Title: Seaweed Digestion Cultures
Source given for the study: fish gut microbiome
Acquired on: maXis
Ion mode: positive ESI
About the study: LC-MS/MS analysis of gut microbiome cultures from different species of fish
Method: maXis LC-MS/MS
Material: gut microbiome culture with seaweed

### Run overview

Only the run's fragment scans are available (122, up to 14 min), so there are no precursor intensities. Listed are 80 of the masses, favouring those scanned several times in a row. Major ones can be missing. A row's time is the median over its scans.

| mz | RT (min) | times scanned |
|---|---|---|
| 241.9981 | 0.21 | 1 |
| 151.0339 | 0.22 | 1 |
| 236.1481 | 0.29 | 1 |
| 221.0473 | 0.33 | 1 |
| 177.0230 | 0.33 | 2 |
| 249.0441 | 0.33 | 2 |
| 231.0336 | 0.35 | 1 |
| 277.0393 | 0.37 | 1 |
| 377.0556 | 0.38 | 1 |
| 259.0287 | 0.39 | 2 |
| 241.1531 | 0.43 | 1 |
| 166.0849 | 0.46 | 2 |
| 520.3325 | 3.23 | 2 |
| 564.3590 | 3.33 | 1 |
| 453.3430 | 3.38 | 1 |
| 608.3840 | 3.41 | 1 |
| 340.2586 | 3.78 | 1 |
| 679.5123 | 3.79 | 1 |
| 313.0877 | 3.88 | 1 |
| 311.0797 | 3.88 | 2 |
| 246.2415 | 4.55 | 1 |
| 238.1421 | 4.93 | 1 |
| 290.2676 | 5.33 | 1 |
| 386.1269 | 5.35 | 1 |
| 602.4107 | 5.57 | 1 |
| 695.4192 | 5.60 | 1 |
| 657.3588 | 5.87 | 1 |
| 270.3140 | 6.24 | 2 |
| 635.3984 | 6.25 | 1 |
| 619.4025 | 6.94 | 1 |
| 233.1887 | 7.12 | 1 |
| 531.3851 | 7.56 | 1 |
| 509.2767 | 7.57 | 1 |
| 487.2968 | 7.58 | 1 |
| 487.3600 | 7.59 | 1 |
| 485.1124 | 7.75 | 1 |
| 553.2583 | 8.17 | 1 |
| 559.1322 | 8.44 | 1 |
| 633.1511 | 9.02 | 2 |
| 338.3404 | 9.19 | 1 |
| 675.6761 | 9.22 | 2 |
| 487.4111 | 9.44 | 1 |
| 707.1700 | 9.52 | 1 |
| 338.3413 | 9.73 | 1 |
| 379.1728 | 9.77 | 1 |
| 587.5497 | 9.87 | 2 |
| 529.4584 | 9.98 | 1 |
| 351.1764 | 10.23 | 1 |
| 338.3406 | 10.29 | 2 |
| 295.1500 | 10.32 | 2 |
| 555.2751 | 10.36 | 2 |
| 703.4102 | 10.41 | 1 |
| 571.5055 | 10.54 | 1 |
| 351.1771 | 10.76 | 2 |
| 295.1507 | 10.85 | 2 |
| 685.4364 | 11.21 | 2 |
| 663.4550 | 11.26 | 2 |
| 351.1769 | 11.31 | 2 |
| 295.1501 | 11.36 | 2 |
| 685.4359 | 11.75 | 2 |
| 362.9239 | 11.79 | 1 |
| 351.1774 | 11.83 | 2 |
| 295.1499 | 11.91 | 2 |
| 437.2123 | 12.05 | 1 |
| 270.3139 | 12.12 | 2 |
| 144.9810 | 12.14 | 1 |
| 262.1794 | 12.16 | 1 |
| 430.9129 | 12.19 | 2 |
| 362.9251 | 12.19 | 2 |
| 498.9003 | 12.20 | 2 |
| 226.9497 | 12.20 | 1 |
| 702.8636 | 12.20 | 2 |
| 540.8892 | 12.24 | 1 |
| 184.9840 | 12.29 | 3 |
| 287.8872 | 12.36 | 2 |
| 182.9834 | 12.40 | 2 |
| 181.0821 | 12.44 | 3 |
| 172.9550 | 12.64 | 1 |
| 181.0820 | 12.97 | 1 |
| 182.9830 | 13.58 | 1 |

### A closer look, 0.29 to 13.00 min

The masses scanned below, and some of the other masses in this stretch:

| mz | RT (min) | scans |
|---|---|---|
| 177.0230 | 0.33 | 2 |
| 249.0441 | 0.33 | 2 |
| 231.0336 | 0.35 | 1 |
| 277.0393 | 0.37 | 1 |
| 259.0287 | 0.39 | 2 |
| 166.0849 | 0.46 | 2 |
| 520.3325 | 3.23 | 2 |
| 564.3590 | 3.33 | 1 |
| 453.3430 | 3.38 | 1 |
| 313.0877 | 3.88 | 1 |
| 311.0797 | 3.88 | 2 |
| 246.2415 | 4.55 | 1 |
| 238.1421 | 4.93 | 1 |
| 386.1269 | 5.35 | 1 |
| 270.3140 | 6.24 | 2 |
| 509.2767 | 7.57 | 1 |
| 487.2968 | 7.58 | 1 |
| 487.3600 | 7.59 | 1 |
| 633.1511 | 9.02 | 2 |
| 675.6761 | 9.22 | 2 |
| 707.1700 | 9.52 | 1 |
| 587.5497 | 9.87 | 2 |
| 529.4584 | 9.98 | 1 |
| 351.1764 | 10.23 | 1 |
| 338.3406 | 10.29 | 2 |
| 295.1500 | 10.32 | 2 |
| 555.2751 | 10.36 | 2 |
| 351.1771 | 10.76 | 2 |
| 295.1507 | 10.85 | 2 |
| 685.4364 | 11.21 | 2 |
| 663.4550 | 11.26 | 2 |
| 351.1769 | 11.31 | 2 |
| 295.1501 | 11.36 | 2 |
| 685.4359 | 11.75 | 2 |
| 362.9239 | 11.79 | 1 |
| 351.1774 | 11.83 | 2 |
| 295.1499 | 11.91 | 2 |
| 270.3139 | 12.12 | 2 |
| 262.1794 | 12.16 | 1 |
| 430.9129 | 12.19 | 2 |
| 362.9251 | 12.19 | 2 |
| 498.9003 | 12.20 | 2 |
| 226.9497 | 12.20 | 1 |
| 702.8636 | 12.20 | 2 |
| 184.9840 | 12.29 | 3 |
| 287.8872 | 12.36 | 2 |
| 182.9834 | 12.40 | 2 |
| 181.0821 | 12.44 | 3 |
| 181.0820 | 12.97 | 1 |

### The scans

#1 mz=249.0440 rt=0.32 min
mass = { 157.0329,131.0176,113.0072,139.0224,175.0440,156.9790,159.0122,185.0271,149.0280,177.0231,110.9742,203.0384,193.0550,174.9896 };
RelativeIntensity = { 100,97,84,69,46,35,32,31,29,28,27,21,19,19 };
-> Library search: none. Formula candidates: C9H13O6S+ 0.20. Neutral losses: CH2O2 to 203.0384, CH2O2 + H2O to 185.0271, C2H2O3 to 175.0440.

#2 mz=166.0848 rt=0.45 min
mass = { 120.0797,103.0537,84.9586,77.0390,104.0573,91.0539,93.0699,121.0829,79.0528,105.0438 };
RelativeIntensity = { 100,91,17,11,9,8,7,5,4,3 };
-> [M+H]+, C9H11NO2, NC(Cc1ccccc1)C(=O)O, Phenylalanine [level 2].
Assigned peaks: 91.0539: C7H7+ benzyl/tropylium; 93.0699: C7H9+ (*Cc1ccccc1); 103.0537: C8H7+ loss of CH5NO2; 120.0797: C8H10N+ phenylalanine immonium

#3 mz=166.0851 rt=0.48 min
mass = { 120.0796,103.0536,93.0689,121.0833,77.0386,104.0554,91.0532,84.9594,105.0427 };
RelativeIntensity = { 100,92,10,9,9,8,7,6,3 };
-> Best structure, with high confidence: Phenylalanine, NC(Cc1ccccc1)C(=O)O (C9H11NO2, [M+H]+). Estimated probability 0.93.
Structure candidates for C9H11NO2 [M+H]+, most likely first: Phenylalanine, NC(Cc1ccccc1)C(=O)O: 0.93; not listed: 0.07
Assigned peaks: 77.0386: C6H5+ phenyl; 91.0532: C7H7+ benzyl/tropylium; 93.0689: C7H9+ (*Cc1ccccc1); 103.0536: C8H7+ loss of CH5NO2; 120.0796: C8H10N+ phenylalanine immonium

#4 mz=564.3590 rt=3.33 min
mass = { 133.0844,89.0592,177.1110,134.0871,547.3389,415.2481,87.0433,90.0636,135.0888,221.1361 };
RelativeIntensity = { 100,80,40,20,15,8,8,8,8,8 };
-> Best ion formula, uncertain: C24H54NO13+. This ion alone may not settle the call.

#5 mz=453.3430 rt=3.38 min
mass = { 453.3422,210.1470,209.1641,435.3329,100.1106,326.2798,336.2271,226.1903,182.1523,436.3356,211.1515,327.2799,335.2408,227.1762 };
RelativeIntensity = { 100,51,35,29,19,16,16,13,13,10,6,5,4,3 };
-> Composition C24H45N4O4+; not identified further. Estimated probability 1.00.
Assigned peaks: 209.1641: C12H21N2O+; 210.1470: C7H20N3O4+; 226.1903: C12H24N3O+; 227.1762: C12H23N2O2+; 326.2798: C18H36N3O2+; 327.2799: C22H35N2+; 336.2271: C18H30N3O3+; 435.3329: C24H43N4O3+ loss of H2O; 453.3422: C24H45N4O4+ (precursor)

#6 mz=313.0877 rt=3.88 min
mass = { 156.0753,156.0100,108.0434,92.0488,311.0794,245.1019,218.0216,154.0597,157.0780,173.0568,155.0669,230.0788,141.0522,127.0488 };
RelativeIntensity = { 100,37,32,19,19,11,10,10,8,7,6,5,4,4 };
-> Best ion formula, uncertain: C12H15N4O4S+. What was isolated is the M+2 isotope of that ion. Estimated probability 0.76.

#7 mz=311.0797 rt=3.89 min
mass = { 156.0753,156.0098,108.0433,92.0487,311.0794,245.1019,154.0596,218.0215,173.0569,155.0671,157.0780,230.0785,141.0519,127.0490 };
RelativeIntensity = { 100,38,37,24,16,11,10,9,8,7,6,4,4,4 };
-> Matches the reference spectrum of Sulfadimethoxine. Formula C12H14N4O4S, ion [M+H]+, structure COc1cc(NS(=O)(=O)c2ccc(N)cc2)nc(OC)n1. Could also be Sulfadoxine (COc1ncnc(NS(=O)(=O)c2ccc(N)cc2)c1OC).
Assigned peaks: 92.0487: C6H6N+; 127.0490: C5H7N2O2+; 173.0569: C6H9N2O4+; 245.1019: C12H13N4O2+ loss of H2O2S; 311.0794: C12H15N4O4S+ (precursor)

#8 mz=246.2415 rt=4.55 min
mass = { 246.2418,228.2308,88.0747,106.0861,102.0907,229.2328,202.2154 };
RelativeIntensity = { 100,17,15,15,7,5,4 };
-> Composition C14H32NO2+; not identified further. Estimated probability 1.00. Likely class: Fatty Acyls.
Assigned peaks: 202.2154: C12H28NO+ loss of C2H4O; 228.2308: C14H30NO+ loss of H2O; 246.2418: C14H32NO2+ (precursor)

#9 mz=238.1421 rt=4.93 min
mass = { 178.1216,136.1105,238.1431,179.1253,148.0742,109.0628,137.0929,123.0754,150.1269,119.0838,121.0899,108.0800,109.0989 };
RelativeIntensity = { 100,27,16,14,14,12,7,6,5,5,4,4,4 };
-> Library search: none. Formula candidates: C13H20NO3+ 0.14. Neutral losses: C2H4O2 to 178.1216.

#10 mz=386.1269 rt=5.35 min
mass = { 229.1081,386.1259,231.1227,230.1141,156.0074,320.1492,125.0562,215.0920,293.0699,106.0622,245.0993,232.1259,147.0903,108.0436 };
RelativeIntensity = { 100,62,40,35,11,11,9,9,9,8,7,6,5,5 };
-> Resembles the [M+H]+ spectrum of Sulfapyrazole (Cc1cc(NS(=O)(=O)c2ccc(N)cc2)n(-c2ccccc2)n1, m/z 329.1067); the precursor differs by +C2H3NO. So [M+H]+ of C18H19N5O3S. The link is tentative.
Assigned peaks: 215.0920: C11H11N4O+; 229.1081: C12H13N4O+; 386.1259: C18H20N5O3S+ (precursor)

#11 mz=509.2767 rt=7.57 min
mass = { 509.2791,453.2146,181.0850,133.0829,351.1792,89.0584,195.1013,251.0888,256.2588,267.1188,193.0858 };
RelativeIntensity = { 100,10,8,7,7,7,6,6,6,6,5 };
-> Best ion formula, uncertain: C29H43NaO4P+. This ion alone may not settle the call.

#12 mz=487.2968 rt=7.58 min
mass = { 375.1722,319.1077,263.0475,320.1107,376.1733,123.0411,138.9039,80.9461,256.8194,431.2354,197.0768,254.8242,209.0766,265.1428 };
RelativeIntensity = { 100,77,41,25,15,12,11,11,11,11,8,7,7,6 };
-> [M+H]+ of C29H43O4P; best candidate, uncertain: CC(C)(C)c1cc2c(c(C(C)(C)C)c1)OP(=O)(O)Oc1c(cc(C(C)(C)C)cc1C(C)(C)C)C2. Estimated probability 0.55.
Structure candidates for C29H43O4P [M+H]+, most likely first: CC(C)(C)c1cc2c(c(C(C)(C)C)c1)OP(=O)(O)Oc1c(cc(C(C)(C)C)cc1C(C)(C)C)C2: 0.55; not listed: 0.45
Assigned peaks: 319.1077: C17H20O4P+; 375.1722: C21H28O4P+; 431.2354: C25H36O4P+ loss of C4H8

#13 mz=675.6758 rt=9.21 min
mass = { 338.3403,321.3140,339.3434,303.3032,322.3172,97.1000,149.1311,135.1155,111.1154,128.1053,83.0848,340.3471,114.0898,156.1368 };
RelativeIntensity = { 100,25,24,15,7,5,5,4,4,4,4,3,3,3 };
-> Composition C44H87N2O2+; not identified further. Estimated probability 1.00. Likely class: Fatty Acyls.
Assigned peaks: 97.1000: C7H13+; 321.3140: C22H41O+; 338.3403: C22H44NO+

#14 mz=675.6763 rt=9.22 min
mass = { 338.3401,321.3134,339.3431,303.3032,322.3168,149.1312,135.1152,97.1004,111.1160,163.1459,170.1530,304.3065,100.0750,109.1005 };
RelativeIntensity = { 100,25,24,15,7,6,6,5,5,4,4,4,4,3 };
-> Composition C44H87N2O2+; not identified further. Estimated probability 0.99.
Assigned peaks: 97.1004: C7H13+; 111.1160: C8H15+; 163.1459: C7H19N2O2+; 170.1530: C10H20NO+; 321.3134: C22H41O+; 338.3401: C22H44NO+

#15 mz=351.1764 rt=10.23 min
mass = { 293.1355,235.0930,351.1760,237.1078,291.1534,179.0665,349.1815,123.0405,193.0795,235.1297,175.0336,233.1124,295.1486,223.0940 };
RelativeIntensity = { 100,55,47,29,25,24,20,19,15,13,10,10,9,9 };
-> Likely formula C17H28O6 ([M+Na]+, ion C17H28NaO6+). This scan alone may not settle the call. Estimated probability 0.82.
Assigned peaks: 223.0940: C10H16NaO4+; 235.0930: C11H16NaO4+; 235.1297: C12H20NaO3+; 293.1355: C14H22NaO5+ loss of C3H6O; 351.1760: C17H28NaO6+ (precursor)

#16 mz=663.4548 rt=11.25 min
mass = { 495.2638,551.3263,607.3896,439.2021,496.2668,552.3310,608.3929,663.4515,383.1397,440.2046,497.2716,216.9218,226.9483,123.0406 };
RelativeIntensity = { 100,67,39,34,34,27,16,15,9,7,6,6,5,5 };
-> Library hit: Tris(2,4-di-tert-butylphenyl)phosphate; C42H63O4P; [M+H]+; CC(C)(C)c1cc(C(C)(C)C)ccc1OP(=O)(Oc1ccc(C(C)(C)C)cc1C(C)(C)C)Oc1ccc(C(C)(C)C)cc1C(C)(C)C. Stereochemistry is not determined.
Assigned peaks: 383.1397: C22H24O4P+; 439.2021: C26H32O4P+; 495.2638: C30H40O4P+; 551.3263: C34H48O4P+; 607.3896: C38H56O4P+ loss of C4H8; 663.4515: C42H64O4P+ (precursor)

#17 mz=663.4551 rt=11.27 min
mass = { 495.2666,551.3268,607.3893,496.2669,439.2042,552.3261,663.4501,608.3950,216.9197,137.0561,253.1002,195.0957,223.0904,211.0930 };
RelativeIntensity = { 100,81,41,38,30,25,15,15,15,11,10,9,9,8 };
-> C42H63O4P, [M+H]+: Tris(2,4-di-tert-butylphenyl)phosphate or an isomer (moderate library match). c1cc(OP(=O)(Oc2ccc(C(C)(C)C)cc2C(C)(C)C)Oc2ccc(C(C)(C)C)cc2C(C)(C)C)c(C(C)(C)C)cc1C(C)(C)C.
Assigned peaks: 439.2042: C26H32O4P+; 495.2666: C30H40O4P+; 551.3268: C34H48O4P+; 607.3893: C38H56O4P+ loss of C4H8; 663.4501: C42H64O4P+ (precursor)

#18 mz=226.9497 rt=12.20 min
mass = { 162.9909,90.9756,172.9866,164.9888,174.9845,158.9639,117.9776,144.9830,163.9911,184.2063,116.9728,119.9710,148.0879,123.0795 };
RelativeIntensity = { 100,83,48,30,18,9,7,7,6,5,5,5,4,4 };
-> Reads as salt cluster ion. Estimated probability 0.95.

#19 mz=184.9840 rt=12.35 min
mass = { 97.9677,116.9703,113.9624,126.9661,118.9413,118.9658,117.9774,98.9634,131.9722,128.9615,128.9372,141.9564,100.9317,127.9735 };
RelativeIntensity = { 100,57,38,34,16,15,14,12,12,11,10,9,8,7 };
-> Reads as inorganic or metal-containing ion. Estimated probability 0.80.

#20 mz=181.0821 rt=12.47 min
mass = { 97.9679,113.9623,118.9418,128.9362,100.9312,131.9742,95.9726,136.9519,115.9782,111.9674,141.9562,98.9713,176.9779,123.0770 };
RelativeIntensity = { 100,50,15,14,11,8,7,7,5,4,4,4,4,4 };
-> Reads as inorganic or metal-containing ion. Estimated probability 0.80.

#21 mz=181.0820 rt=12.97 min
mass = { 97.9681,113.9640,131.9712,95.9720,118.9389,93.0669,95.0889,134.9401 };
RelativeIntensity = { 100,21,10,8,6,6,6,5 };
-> Reads as inorganic or metal-containing ion. Estimated probability 0.80.

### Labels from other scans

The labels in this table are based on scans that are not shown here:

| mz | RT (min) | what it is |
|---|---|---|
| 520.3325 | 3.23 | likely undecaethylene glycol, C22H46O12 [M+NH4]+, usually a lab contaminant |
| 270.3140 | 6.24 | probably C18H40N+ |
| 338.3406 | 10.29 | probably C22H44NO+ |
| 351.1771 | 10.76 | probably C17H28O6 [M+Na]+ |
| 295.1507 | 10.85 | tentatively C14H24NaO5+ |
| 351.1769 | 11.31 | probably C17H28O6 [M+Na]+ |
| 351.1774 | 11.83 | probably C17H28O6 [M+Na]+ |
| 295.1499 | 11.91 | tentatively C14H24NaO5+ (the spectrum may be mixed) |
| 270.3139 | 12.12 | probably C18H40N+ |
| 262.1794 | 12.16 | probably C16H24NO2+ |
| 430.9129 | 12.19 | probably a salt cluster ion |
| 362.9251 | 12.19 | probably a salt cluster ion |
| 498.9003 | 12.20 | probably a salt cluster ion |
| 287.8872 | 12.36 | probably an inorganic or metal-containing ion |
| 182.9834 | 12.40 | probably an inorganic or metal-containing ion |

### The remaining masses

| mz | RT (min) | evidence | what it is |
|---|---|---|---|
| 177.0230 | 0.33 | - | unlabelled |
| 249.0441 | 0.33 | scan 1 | unlabelled |
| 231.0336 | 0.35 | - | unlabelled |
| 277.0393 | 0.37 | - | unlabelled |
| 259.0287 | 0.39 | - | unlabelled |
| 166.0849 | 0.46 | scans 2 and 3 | putatively Phenylalanine, C9H11NO2 [M+H]+ |
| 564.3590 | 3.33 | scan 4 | tentatively C24H54NO13+ |
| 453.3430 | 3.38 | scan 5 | C24H45N4O4+ |
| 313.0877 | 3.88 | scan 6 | perhaps an isotope peak of C12H15N4O4S+ |
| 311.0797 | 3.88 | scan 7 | putatively Sulfadimethoxine or an isomer, C12H14N4O4S [M+H]+, often an added standard |
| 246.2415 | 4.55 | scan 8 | C14H32NO2+ |
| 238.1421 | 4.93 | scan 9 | unlabelled |
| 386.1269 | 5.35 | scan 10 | probably C18H19N5O3S [M+H]+ |
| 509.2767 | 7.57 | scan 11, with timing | probably [M+Na]+ of the molecule that gives 487.2968 (C29H43O4P), usually a lab contaminant |
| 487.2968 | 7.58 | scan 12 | tentatively CC(C)(C)c1cc2c(c(C(C)(C)C)c1)OP(=O)(O)Oc1c(cc(C(C)(C)C)cc1C(C)(C)C)C2, C29H43O4P [M+H]+, usually a lab contaminant |
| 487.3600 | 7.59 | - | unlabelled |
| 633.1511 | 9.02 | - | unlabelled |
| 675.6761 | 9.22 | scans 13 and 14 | C44H87N2O2+ |
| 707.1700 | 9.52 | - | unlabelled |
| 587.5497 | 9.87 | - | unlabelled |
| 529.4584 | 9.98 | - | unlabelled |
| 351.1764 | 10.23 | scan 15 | probably C17H28O6 [M+Na]+ |
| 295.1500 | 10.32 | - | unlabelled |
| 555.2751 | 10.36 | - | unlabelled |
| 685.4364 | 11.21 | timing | probably [M+Na]+ of the molecule that gives 663.4550 (putatively Tris(2,4-di-tert-butylphenyl)phosphate), usually a lab contaminant |
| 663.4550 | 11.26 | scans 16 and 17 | putatively Tris(2,4-di-tert-butylphenyl)phosphate, C42H63O4P [M+H]+, usually a lab contaminant |
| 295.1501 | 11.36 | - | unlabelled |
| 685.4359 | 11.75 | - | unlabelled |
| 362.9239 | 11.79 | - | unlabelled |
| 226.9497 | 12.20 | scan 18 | probably a salt cluster ion |
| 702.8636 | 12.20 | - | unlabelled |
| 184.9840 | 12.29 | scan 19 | probably an inorganic or metal-containing ion |
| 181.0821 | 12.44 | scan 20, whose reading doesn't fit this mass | unlabelled |
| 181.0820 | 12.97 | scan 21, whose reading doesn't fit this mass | unlabelled |

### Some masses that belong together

- At 7.58 min, 2 masses probably come from one molecule, tentatively CC(C)(C)c1cc2c(c(C(C)(C)C)c1)OP(=O)(O)Oc1c(cc(C(C)(C)C)cc1C(C)(C)C)C2 (C29H43O4P), usually a lab contaminant: 487.2968 [M+H]+ and 509.2767 [M+Na]+.
- At 11.26 min, 2 masses probably come from one molecule, putatively Tris(2,4-di-tert-butylphenyl)phosphate (C42H63O4P), usually a lab contaminant: 663.4550 [M+H]+ and 685.4364 [M+Na]+.